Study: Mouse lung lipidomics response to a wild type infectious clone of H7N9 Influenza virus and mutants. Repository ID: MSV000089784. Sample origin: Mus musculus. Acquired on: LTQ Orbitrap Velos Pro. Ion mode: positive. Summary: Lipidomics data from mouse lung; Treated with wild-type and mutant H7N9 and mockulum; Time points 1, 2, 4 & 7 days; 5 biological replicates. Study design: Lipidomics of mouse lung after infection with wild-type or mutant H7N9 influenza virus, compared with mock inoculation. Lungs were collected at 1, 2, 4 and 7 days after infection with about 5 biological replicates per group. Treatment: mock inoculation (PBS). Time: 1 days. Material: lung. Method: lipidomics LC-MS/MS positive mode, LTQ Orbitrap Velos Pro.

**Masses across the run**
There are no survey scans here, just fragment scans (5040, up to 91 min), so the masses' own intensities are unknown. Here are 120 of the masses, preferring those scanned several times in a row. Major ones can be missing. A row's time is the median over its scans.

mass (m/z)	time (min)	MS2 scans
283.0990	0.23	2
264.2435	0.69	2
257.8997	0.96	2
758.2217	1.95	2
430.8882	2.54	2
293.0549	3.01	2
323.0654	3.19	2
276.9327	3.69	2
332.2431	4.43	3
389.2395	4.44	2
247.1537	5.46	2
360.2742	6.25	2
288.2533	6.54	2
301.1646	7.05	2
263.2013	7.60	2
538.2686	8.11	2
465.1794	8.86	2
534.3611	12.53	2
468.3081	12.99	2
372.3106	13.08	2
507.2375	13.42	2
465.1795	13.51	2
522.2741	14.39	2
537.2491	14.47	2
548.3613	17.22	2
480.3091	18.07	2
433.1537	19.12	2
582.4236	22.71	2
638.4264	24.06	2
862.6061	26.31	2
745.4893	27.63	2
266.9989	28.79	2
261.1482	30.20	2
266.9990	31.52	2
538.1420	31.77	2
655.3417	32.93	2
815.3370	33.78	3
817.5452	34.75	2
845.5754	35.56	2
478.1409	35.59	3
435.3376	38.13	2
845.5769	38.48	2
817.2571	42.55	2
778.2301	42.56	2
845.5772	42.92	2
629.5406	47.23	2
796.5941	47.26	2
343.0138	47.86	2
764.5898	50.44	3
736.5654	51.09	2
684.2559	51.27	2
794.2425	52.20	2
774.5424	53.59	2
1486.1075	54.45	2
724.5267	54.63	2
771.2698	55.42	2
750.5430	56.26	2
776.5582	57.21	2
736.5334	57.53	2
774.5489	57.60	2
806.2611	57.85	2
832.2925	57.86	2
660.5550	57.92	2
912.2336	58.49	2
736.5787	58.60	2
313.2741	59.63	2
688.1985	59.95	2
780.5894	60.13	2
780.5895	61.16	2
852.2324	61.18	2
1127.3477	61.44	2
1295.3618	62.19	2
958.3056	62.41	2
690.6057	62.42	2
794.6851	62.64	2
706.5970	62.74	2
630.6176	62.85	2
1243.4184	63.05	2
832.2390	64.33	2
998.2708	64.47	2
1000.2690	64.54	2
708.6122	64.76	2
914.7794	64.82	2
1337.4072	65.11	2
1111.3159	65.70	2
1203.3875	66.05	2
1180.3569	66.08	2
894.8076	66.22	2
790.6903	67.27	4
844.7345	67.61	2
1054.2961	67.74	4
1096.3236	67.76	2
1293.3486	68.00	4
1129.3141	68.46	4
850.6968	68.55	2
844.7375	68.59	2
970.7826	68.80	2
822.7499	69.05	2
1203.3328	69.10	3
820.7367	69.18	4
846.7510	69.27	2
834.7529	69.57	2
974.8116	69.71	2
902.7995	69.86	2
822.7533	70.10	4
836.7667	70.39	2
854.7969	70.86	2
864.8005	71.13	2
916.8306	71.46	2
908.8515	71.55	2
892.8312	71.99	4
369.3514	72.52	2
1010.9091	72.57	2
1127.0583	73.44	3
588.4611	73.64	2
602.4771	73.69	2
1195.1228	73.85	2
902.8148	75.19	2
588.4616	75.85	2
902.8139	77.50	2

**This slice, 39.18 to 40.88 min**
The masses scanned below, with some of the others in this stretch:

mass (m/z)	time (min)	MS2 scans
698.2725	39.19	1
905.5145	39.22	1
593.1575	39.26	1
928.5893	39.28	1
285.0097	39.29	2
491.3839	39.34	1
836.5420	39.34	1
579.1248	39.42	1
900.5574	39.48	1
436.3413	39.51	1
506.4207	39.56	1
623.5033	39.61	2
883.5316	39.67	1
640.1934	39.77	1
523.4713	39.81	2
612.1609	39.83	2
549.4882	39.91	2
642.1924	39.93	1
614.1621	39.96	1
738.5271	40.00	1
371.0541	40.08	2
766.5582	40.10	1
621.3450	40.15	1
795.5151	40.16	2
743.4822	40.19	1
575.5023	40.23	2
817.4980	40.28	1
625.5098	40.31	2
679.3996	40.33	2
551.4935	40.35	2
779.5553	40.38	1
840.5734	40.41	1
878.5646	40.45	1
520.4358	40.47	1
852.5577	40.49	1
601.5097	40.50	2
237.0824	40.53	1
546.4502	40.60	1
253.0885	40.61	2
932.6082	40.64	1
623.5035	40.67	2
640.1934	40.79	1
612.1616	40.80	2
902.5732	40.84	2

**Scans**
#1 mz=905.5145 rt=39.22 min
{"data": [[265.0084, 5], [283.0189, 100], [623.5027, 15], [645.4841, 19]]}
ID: [M+Na]+ of PI 38:6, C47H79O13P. (p = 0.98)

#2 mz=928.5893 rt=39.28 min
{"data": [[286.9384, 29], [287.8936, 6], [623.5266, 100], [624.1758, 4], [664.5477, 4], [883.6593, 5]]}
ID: Tentative composition C49H87NO13P+. A better scan would help confirm this. (p = 0.70)

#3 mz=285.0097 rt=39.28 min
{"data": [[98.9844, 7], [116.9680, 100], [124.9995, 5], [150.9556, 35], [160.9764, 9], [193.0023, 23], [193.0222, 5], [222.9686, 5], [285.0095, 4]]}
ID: Reads as inorganic or metal-containing ion. (p = 0.80)

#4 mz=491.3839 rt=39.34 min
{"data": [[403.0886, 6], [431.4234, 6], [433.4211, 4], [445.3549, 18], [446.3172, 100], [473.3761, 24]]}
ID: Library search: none. Ranked ion formulas (unconfirmed): C27H56O5P+, score 0.16.

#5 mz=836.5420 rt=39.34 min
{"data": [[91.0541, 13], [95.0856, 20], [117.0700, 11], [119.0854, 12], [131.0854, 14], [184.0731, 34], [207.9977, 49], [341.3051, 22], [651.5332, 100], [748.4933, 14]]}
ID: The ion is C46H79NO10P+. (p = 1.00) Likely class: Glycerophospholipids.

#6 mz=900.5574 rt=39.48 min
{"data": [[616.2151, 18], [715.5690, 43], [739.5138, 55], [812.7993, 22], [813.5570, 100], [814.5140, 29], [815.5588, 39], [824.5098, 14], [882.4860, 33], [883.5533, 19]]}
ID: Tentative composition C47H83NO13P+. This ion alone may not settle the call.

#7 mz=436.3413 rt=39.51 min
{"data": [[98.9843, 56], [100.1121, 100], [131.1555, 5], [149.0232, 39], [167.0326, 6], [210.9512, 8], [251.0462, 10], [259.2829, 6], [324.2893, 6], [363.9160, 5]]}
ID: Tentative composition C26H46NO4+. This ion alone may not settle the call. (p = 0.54)

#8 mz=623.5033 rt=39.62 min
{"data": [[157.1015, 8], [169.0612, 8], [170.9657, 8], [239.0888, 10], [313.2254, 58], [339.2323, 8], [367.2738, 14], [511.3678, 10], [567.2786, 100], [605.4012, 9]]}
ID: The ion is C41H67O4+. A better scan would help confirm this. Much of the strong signal is not assigned to this ion.

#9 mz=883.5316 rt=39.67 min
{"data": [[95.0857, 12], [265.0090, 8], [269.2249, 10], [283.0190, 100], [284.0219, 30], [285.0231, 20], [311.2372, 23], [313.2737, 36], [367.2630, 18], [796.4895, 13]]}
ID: A weak lead: PI 36:3, C45H81O13P, [M+Na]+. (p = 0.55)

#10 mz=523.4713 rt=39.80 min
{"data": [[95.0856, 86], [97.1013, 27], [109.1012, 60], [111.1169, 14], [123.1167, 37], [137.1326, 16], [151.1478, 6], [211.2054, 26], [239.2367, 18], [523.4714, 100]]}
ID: Tentative composition C33H63O4+.

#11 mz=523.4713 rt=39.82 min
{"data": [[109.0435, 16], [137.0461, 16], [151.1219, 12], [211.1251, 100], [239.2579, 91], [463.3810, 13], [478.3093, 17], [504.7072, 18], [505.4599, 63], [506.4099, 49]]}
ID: The ion is C33H63O4+. A better scan would help confirm this.

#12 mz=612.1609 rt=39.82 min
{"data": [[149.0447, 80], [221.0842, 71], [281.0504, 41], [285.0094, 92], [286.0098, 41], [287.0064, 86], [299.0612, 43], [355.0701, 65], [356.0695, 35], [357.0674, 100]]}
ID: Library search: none. No formula scored well. By mass alone: 149.0447 C5H9O5+.

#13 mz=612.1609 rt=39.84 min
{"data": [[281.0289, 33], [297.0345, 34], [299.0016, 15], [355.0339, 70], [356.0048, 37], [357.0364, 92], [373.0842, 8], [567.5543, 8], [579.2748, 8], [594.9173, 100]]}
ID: Reads as siloxane background ion. A better scan would help confirm this. (p = 0.93)

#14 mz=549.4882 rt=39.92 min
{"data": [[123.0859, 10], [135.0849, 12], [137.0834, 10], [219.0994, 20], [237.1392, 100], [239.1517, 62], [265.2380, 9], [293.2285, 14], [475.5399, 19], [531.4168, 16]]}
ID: The ion is C35H65O4+. A better scan would help confirm this.

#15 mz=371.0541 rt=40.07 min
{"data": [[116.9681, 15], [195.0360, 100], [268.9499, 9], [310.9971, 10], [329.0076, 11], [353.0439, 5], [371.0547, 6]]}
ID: Reads as metal adduct ion. (p = 0.78)

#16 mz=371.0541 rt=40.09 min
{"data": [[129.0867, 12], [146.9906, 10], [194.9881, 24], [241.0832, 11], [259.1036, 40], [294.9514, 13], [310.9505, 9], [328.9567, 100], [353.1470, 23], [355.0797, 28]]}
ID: Reads as metal adduct ion. A better scan would help confirm this. (p = 0.76)

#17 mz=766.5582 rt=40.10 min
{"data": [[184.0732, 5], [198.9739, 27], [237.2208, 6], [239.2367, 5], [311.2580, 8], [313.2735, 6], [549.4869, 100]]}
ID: Tentative composition C40H81NO10P+. (p = 0.54)

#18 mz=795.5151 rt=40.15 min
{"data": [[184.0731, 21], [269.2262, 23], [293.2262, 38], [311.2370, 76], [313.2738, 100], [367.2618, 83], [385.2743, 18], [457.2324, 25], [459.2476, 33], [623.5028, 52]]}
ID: Likely formula C44H77O11P ([M+H-H2O]+, ion C44H76O10P+). (p = 0.96) Likely class: Glycerophospholipids.

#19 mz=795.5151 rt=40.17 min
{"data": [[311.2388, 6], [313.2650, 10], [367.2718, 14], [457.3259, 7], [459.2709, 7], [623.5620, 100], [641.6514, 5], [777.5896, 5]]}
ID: The ion is C44H76O10P+. A better scan would help confirm this.

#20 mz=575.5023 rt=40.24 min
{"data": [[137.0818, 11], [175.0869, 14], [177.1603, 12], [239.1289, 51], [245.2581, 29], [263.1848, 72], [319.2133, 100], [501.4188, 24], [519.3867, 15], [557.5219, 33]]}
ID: The ion is C37H67O4+. A better scan would help confirm this.

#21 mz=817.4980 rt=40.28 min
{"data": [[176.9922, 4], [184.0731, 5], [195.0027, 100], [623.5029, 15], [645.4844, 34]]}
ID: Tentative composition C44H75NaO10P+.

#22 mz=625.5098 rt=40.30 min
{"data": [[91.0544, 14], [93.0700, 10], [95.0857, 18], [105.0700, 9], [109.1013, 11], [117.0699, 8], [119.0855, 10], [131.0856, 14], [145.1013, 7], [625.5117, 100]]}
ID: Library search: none. No formula scored well. By mass alone: 131.0856 C10H11+, 119.0855 C9H11+, 109.1013 C8H13+, 95.0857 C7H11+, 91.0544 C7H7+. Commonly read as 91.0544 (benzyl or tropylium), though other structures fit.

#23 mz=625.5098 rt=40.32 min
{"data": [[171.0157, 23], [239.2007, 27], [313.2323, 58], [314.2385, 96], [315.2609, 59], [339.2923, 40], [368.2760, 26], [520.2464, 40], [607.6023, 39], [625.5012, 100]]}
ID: Tentative composition C41H67O4+. What was isolated is the M+2 isotope of that ion.

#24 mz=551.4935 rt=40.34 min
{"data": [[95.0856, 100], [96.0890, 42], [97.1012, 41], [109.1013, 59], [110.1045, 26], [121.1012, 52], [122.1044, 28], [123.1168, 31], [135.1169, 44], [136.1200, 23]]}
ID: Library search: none. No formula scored well. By mass alone: 135.1169 C10H15+, 121.1012 C9H13+, 109.1013 C8H13+, 97.1012 C7H13+, 95.0856 C7H11+.

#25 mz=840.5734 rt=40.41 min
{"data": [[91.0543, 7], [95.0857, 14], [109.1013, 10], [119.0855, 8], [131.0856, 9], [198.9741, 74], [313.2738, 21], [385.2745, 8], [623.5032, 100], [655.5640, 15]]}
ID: Tentative composition C46H83NO10P+. (p = 0.66)

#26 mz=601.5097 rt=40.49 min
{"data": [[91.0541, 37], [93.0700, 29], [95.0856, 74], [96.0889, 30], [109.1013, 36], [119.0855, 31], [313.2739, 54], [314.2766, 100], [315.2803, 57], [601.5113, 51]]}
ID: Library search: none. No formula scored well. By mass alone: 119.0855 C9H11+, 109.1013 C8H13+, 95.0856 C7H11+, 93.0700 C7H9+, 91.0541 C7H7+. Commonly read as 91.0541 (benzyl or tropylium), though other structures fit.

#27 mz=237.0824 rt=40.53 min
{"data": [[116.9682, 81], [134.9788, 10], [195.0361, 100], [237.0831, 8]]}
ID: Reads as inorganic or metal-containing ion. (p = 0.93)

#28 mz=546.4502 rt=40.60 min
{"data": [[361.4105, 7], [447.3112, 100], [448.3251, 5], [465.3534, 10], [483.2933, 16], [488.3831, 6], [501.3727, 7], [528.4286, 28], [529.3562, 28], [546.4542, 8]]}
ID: Tentative composition C34H60NO4+. A better scan would help confirm this. Much of the strong signal is not assigned to this ion.

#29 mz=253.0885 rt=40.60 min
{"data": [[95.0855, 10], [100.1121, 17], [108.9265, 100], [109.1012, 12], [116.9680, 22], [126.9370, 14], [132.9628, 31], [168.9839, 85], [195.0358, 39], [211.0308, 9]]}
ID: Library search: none. No formula scored well. By mass alone: 109.1012 C8H13+, 95.0855 C7H11+.

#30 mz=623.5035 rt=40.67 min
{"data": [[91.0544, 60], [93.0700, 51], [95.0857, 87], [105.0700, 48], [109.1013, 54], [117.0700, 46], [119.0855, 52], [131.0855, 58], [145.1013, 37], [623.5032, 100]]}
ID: Likely formula C41H68O5 ([M+H-H2O]+, ion C41H67O4+). (p = 0.96) Likely class: Glycerolipids.

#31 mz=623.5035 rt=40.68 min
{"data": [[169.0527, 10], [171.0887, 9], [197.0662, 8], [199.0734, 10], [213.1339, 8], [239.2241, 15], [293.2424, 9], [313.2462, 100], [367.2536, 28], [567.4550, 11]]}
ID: The ion is C41H67O4+. A better scan would help confirm this. Much of the strong signal is not assigned to this ion.

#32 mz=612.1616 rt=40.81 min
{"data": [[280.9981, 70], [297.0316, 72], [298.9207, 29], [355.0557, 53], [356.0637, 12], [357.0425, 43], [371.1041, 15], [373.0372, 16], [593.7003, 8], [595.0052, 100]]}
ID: Reads as siloxane background ion. A better scan would help confirm this. (p = 0.93)

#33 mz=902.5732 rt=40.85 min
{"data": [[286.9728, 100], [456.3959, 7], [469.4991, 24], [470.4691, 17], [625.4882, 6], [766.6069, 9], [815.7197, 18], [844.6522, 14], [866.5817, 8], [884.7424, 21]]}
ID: Tentative composition C47H85NO13P+.

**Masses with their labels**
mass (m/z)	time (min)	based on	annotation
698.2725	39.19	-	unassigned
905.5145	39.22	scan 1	PI 38:6, C47H79O13P [M+Na]+
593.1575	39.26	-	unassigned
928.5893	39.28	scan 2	tentatively C49H87NO13P+
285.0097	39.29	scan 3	probably an inorganic or metal-containing ion
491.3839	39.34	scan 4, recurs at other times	unassigned (perhaps background, or a peak's tail)
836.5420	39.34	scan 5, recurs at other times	C46H79NO10P+ (perhaps background, or a peak's tail)
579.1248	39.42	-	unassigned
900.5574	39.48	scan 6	tentatively C47H83NO13P+
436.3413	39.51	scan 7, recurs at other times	tentatively C26H46NO4+ (perhaps background, or a peak's tail)
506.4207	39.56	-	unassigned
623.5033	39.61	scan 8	probably C41H67O4+ (the spectrum may be mixed)
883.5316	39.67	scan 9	tentatively PI 36:3, C45H81O13P [M+Na]+
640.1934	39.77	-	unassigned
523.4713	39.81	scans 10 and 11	tentatively C33H63O4+
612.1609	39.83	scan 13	probably a siloxane background ion
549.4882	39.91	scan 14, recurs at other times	probably C35H65O4+ (perhaps background, or a peak's tail)
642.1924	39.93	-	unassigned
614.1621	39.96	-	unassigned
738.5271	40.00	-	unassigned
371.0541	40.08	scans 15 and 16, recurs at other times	probably a metal adduct ion (perhaps background, or a peak's tail)
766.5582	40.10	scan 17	tentatively C40H81NO10P+
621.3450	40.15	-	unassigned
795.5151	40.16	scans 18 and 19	probably C44H77O11P [M+H-H2O]+
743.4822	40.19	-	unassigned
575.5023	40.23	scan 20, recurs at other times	probably C37H67O4+ (perhaps background, or a peak's tail)
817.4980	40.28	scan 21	tentatively C44H75NaO10P+
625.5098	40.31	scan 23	perhaps an isotope peak of C41H67O4+
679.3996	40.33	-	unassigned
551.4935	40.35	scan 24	unassigned
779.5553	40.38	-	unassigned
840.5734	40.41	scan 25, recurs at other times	tentatively C46H83NO10P+ (perhaps background, or a peak's tail)
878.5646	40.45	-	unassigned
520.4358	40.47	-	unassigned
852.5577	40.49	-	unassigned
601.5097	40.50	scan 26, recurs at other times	unassigned (perhaps background, or a peak's tail)
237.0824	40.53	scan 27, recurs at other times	probably an inorganic or metal-containing ion (perhaps background, or a peak's tail)
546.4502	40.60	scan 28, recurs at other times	tentatively C34H60NO4+ (the spectrum may be mixed) (perhaps background, or a peak's tail)
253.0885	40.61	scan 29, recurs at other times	unassigned (perhaps background, or a peak's tail)
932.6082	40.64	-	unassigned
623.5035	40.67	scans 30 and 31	probably C41H68O5 [M+H-H2O]+
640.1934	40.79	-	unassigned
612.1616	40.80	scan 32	probably a siloxane background ion
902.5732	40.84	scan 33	tentatively C47H85NO13P+